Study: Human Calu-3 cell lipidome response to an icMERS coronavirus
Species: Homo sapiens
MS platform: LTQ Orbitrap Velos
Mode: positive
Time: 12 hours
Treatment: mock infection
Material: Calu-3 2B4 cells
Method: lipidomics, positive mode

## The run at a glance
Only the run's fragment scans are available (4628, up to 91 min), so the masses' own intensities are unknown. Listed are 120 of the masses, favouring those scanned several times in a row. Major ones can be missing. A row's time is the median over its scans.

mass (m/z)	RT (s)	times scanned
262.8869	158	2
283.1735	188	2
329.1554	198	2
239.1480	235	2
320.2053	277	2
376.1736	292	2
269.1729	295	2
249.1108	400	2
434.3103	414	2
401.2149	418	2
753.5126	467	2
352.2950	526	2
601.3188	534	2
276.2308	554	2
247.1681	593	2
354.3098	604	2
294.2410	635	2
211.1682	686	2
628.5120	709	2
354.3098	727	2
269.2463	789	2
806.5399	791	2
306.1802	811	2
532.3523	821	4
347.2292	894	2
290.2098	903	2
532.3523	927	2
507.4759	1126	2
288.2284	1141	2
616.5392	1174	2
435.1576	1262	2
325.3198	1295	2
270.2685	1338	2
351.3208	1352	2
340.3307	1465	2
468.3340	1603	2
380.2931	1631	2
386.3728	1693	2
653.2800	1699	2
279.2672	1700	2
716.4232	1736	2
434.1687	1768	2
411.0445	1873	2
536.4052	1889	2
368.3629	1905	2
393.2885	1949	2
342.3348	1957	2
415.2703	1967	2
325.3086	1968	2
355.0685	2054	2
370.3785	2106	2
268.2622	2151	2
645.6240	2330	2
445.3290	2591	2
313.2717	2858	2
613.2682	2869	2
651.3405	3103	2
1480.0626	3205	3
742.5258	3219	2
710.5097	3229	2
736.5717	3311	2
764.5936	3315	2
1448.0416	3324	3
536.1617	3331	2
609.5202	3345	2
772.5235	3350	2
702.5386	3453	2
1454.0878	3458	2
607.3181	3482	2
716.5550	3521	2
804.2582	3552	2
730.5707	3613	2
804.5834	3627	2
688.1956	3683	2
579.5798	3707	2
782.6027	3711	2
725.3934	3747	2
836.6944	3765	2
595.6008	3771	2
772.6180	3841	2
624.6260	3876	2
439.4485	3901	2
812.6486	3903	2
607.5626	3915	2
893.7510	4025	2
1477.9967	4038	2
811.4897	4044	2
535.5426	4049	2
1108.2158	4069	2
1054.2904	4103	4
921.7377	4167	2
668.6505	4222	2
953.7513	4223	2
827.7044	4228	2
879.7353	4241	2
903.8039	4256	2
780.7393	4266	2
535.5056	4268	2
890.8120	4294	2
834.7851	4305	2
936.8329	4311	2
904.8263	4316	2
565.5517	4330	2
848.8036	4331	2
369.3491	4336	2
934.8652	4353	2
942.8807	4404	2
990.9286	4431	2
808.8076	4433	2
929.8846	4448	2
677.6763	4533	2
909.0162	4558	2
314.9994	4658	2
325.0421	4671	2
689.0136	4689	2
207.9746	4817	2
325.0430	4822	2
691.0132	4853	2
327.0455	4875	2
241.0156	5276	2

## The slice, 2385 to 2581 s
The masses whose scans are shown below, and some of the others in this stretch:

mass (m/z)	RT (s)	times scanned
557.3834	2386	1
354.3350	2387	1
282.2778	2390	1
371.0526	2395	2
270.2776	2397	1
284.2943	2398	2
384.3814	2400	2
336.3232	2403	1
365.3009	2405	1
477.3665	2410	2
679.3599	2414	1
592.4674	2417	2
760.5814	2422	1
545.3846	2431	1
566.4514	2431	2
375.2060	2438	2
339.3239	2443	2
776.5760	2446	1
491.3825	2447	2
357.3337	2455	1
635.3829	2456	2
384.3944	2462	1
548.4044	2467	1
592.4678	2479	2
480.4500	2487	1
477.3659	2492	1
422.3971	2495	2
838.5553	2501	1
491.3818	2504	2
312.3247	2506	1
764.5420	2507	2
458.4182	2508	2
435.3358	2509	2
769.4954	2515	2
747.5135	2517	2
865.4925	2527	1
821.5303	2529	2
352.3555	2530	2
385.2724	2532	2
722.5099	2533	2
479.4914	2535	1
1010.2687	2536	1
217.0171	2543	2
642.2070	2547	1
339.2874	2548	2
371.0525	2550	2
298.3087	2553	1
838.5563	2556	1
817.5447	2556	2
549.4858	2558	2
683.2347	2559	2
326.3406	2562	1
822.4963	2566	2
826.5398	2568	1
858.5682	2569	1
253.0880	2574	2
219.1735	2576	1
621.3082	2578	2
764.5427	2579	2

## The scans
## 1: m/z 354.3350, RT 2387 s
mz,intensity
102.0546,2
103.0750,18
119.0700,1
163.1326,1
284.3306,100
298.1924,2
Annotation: C22H44NO2+; most likely C22H43NO2 as [M+H]+. No structure assigned. (p = 0.73).
Assigned peaks: 284.3306 C19H42N+ loss of C3H2O2; 103.0750 C5H11O2+

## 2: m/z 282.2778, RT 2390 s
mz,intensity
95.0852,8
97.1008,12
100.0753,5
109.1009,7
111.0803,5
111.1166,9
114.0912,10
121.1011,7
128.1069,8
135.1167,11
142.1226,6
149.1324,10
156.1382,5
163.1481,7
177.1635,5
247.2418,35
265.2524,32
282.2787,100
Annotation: A weak lead: FA 18:1 amide, C18H35NO, [M+H]+. (p = 0.61).
Assigned peaks: 282.2787 precursor; 265.2524 C18H33O+ loss of NH3; 247.2418 C18H31+ loss of H2O + NH3; 156.1382 C9H18NO+; 149.1324 C11H17+; 142.1226 C8H16NO+; 135.1167 C10H15+; 128.1069 C7H14NO+; 121.1011 C9H13+; 114.0912 C6H12NO+; 111.1166 C8H15+; 111.0803 C7H11O+; 109.1009 C8H13+; 100.0753 C5H10NO+; 97.1008 C7H13+; 95.0852 C7H11+

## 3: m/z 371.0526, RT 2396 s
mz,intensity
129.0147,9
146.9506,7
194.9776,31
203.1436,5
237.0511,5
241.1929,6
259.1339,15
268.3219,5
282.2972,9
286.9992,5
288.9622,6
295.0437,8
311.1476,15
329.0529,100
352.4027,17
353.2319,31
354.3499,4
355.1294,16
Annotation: Likely metal adduct ion. A better scan would help confirm this. (p = 0.76)

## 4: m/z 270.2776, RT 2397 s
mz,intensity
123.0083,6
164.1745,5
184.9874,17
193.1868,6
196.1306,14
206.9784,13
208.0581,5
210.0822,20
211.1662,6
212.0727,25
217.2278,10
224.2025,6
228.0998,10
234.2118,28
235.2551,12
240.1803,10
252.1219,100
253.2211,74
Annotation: Best ion formula, uncertain: C17H36NO+. Some main peaks are unassigned, so the spectrum may be mixed.

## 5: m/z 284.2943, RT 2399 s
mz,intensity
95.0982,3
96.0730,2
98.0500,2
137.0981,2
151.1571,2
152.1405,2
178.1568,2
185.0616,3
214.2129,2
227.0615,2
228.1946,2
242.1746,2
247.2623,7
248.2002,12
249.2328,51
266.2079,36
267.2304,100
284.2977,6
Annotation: Best ion formula, uncertain: C18H38NO+. A better scan would help confirm this. Some main peaks are unassigned, so the spectrum may be mixed.

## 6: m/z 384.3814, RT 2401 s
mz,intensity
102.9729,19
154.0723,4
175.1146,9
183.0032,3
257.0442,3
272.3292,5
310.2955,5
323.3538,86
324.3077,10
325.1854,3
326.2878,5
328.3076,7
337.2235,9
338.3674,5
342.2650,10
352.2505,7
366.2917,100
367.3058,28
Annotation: Best ion formula, uncertain: C24H50NO2+. Some main peaks are unassigned, so the spectrum may be mixed.

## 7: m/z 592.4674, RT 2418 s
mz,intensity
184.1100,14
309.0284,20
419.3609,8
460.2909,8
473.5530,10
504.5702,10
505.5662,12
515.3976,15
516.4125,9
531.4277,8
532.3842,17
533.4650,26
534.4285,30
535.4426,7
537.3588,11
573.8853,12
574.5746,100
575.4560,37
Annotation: Ion formula C32H67NO6P+; adduct and structure open. A better scan would help confirm this.

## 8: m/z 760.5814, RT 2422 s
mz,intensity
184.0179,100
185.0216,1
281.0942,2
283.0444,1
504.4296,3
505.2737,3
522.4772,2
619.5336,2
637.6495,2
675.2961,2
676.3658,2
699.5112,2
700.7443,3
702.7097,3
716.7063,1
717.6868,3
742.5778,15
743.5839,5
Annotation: Ion formula C42H83NO8P+; adduct and structure open. A better scan would help confirm this. Some main peaks are unassigned, so the spectrum may be mixed.

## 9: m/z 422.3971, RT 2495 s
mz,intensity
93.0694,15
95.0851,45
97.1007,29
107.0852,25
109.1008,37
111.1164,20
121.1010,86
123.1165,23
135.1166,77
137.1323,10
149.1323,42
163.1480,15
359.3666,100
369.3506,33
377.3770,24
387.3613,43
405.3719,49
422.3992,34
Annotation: Best ion formula, uncertain: C27H52NO2+. (p = 0.89).
Assigned peaks: 422.3992 precursor; 405.3719 C27H49O2+ loss of NH3; 387.3613 C27H47O+ loss of H2O + NH3; 377.3770 C26H49O+ loss of CH3NO; 369.3506 C27H45+ loss of 2 H2O + NH3; 359.3666 C26H47+ loss of CH5NO2; 163.1480 C12H19+; 149.1323 C11H17+; 137.1323 C10H17+; 135.1166 C10H15+; 123.1165 C9H15+; 121.1010 C9H13+; 111.1164 C8H15+; 109.1008 C8H13+; 107.0852 C8H11+; 97.1007 C7H13+; 95.0851 C7H11+; 93.0694 C7H9+

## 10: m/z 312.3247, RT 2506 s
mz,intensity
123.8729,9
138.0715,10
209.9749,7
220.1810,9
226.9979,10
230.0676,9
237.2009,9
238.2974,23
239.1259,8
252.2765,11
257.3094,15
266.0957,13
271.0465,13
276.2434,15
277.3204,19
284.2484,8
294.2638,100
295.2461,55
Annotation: Ion formula C20H42NO+; adduct and structure open. A better scan would help confirm this.

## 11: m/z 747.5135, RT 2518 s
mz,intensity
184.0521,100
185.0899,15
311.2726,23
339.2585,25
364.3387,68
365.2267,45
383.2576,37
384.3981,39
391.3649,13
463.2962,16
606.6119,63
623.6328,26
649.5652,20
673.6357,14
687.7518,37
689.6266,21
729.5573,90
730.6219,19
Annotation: Best ion formula, uncertain: C40H76O10P+. This ion alone may not settle the call.

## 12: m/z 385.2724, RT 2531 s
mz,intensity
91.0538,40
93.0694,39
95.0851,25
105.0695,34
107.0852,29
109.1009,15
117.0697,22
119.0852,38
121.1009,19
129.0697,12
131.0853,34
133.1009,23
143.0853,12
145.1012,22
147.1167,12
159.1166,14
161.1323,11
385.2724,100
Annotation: Ion formula C25H37O3+; adduct and structure open. (p = 1.00).
Assigned peaks: 385.2724 precursor; 161.1323 C12H17+; 159.1166 C12H15+; 147.1167 C11H15+; 145.1012 C11H13+; 143.0853 C11H11+; 133.1009 C10H13+; 131.0853 C10H11+; 129.0697 C10H9+; 121.1009 C9H13+; 119.0852 C9H11+; 117.0697 C9H9+; 109.1009 C8H13+; 107.0852 C8H11+; 105.0695 C8H9+; 95.0851 C7H11+; 93.0694 C7H9+; 91.0538 C7H7+

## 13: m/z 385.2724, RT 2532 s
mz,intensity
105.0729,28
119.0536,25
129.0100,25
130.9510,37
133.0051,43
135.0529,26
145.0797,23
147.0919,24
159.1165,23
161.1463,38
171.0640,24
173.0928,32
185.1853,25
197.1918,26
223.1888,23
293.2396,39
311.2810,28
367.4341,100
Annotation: Ion formula C25H37O3+; adduct and structure open. A better scan would help confirm this. Some main peaks are unassigned, so the spectrum may be mixed.

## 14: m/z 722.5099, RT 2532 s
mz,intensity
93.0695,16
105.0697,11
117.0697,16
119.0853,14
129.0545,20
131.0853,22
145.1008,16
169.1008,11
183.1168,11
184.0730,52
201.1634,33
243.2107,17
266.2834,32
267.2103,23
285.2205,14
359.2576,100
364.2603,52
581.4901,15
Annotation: Ion formula C41H73NO7P+; adduct and structure open. (p = 1.00). Class: Glycerophospholipids.
Assigned peaks: 364.2603 C18H39NO4P+; 359.2576 C23H35O3+; 285.2205 C20H29O+; 267.2103 C20H27+; 266.2834 C18H36N+; 243.2107 C18H27+; 201.1634 C15H21+; 184.0730 C5H15NO4P+; 183.1168 C14H15+; 169.1008 C13H13+; 145.1008 C11H13+; 131.0853 C10H11+; 129.0545 C6H9O3+; 119.0853 C9H11+; 117.0697 C9H9+; 105.0697 C8H9+; 93.0695 C7H9+

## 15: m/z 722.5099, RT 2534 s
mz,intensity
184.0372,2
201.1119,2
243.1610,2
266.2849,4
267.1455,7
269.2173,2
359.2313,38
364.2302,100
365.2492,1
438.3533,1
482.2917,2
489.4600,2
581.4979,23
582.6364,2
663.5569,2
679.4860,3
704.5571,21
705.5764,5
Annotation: Ion formula C41H73NO7P+; adduct and structure open. (p = 0.97) Class: Glycerophospholipids. A better scan would help confirm this.

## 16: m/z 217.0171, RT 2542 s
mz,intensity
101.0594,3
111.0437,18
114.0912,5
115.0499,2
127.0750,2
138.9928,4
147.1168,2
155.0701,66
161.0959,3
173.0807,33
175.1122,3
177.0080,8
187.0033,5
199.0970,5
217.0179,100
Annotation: Small ions: 111.0437 C6H7O2+. No formula scored well. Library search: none.

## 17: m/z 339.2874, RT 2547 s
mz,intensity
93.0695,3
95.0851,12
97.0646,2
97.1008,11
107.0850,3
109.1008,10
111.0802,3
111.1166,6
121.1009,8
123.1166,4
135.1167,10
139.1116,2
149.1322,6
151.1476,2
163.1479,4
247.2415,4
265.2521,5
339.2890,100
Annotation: C21H39O3+; most likely C21H40O4 as [M+H-H2O]+. No structure assigned. (p = 0.84).
Assigned peaks: 339.2890 precursor; 265.2521 C18H33O+ loss of C3H6O2; 247.2415 C18H31+ loss of C3H8O3; 163.1479 C12H19+; 151.1476 C11H19+; 149.1322 C11H17+; 139.1116 C9H15O+; 135.1167 C10H15+; 123.1166 C9H15+; 121.1009 C9H13+; 111.1166 C8H15+; 111.0802 C7H11O+; 109.1008 C8H13+; 107.0850 C8H11+; 97.1008 C7H13+; 97.0646 C6H9O+; 95.0851 C7H11+; 93.0695 C7H9+

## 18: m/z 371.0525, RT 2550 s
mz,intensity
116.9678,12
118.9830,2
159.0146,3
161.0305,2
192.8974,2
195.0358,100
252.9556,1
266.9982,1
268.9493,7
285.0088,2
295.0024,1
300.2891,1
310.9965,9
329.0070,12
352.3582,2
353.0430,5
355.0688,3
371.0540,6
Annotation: Likely metal adduct ion. A better scan would help confirm this. (p = 0.76)

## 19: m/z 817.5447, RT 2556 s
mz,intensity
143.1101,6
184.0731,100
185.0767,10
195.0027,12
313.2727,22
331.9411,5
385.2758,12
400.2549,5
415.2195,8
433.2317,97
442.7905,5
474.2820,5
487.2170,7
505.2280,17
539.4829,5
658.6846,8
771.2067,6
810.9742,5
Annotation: A weak lead: PC 38:9, C46H74NO8P, [M+NH4]+. A better scan would help confirm this. (p = 0.65).
Assigned peaks: 539.4829 C37H63O2+; 313.2727 C19H37O3+; 184.0731 C5H15NO4P+

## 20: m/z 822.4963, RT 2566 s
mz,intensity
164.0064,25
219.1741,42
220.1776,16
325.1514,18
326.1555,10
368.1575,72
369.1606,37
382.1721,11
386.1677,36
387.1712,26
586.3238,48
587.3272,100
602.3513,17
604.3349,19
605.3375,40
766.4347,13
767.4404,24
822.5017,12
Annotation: Best ion formula, uncertain: C48H69N3NaO7+. A better scan would help confirm this. (p = 0.72).
Assigned peaks: 822.5017 precursor; 586.3238 C33H45N3NaO5+; 386.1677 C18H25N3NaO5+; 382.1721 C19H25N3NaO4+; 368.1575 C18H23N3NaO4+; 326.1555 C14H25NNaO6+; 325.1514 C17H22N2NaO3+; 219.1741 C15H23O+; 164.0064 C4H3N3NaO3+

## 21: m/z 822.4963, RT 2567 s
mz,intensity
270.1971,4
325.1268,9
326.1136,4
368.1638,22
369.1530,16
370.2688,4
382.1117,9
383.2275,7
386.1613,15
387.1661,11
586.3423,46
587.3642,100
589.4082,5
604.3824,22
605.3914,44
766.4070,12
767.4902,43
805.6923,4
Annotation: Best ion formula, uncertain: C44H72NO13+. (p = 0.66).
Assigned peaks: 767.4902 C42H71O12+ loss of C2HNO; 604.3824 C34H54NO8+; 589.4082 C35H57O7+; 587.3642 C27H55O13+; 586.3423 C26H52NO13+; 387.1661 C18H27O9+; 383.2275 C17H35O9+; 382.1117 C17H20NO9+; 369.1530 C18H25O8+; 368.1638 C25H22NO2+; 325.1268 C16H21O7+

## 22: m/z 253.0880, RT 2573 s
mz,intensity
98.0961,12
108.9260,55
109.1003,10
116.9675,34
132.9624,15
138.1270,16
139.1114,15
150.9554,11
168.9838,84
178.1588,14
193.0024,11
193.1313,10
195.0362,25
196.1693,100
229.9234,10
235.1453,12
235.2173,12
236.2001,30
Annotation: Small ions: 139.1114 C9H15O+. No formula scored well. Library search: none.

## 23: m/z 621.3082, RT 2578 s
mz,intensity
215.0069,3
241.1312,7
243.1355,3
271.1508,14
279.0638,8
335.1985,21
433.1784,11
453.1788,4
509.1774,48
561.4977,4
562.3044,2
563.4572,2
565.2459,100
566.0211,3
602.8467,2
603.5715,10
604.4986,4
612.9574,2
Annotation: C33H51O7P2+; most likely C33H50O7P2 as [M+H]+. No structure assigned. (p = 0.89). Class: Benzene and substituted derivatives. A better scan would help confirm this.
Assigned peaks: 565.2459 C29H43O7P2+ loss of C4H8; 279.0638 C17H11O4+
Chance of each structure for C33H50O7P2 [M+H]+: 29% CC(C)(C)c1ccc(OP2OCC3(CO2)COP(=O)(Oc2ccc(C(C)(C)C)cc2C(C)(C)C)OC3)c(C(C)(C)C)c1; 3% CC(C)(C)c1ccc(OP2(=O)OCC3(CO2)COP(=O)(c2ccc(C(C)(C)C)cc2C(C)(C)C)OC3)c(C(C)(C)C)c1 (in silico); 68% something else

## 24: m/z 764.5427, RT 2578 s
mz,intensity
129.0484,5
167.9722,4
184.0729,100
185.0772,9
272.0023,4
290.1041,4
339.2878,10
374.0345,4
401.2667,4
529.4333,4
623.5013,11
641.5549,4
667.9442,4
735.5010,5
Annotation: Best ion formula, uncertain: C40H79NO10P+. A better scan would help confirm this. (p = 0.66).
Assigned peaks: 623.5013 C34H72O7P+; 339.2878 C21H39O3+; 184.0729 C5H15NO4P+

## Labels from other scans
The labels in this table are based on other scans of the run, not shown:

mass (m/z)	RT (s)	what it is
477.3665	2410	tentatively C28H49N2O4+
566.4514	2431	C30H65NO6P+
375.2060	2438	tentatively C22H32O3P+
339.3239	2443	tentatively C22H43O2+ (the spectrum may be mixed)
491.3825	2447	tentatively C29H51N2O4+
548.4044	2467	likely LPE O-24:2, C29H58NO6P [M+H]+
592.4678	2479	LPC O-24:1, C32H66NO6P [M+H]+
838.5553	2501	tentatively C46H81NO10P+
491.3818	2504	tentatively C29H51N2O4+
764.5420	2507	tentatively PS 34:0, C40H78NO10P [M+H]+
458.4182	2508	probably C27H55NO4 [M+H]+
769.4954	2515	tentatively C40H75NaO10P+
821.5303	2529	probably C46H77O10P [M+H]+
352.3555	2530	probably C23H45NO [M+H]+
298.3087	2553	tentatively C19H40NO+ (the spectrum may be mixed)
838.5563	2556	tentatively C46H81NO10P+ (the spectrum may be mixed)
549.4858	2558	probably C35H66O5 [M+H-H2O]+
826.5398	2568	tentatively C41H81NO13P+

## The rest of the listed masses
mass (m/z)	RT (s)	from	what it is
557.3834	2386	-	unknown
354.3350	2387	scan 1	probably C22H43NO2 [M+H]+
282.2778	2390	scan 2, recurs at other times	tentatively FA 18:1 amide, C18H35NO [M+H]+, usually a lab contaminant (perhaps background, or a peak's tail)
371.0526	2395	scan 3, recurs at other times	probably a metal adduct ion (perhaps background, or a peak's tail)
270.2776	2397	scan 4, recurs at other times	tentatively C17H36NO+ (the spectrum may be mixed) (perhaps background, or a peak's tail)
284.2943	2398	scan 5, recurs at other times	tentatively C18H38NO+ (the spectrum may be mixed) (perhaps background, or a peak's tail)
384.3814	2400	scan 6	tentatively C24H50NO2+ (the spectrum may be mixed)
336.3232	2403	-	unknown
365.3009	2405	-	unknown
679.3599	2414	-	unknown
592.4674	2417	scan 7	probably C32H67NO6P+
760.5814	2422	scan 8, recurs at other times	probably C42H83NO8P+ (the spectrum may be mixed) (perhaps background, or a peak's tail)
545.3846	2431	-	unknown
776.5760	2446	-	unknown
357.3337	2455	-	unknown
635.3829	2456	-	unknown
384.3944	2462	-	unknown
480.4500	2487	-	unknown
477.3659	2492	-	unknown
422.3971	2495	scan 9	tentatively C27H52NO2+
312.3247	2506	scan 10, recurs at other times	probably C20H42NO+ (perhaps background, or a peak's tail)
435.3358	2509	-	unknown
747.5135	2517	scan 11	tentatively C40H76O10P+
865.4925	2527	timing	probably [M+2Na-H]+ of the molecule that gives 821.5303 (C46H77O10P)
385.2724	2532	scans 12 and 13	C25H37O3+
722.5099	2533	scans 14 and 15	C41H73NO7P+
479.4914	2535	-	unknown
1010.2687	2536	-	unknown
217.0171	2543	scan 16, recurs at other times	unknown (perhaps background, or a peak's tail)
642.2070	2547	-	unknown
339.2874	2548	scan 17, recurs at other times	probably C21H40O4 [M+H-H2O]+ (perhaps background, or a peak's tail)
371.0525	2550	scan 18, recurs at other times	probably a metal adduct ion (perhaps background, or a peak's tail)
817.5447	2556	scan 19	tentatively PC 38:9, C46H74NO8P [M+NH4]+
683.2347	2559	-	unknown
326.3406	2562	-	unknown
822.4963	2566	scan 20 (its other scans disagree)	tentatively C48H69N3NaO7+
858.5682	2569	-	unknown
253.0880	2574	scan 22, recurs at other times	unknown (perhaps background, or a peak's tail)
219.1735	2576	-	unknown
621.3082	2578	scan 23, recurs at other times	probably C33H50O7P2 [M+H]+ (perhaps background, or a peak's tail)
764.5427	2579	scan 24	tentatively C40H79NO10P+

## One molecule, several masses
- At 2529 s, 2 masses probably come from one molecule, C46H77O10P: 821.5303 [M+H]+ and 865.4925 [M+2Na-H]+.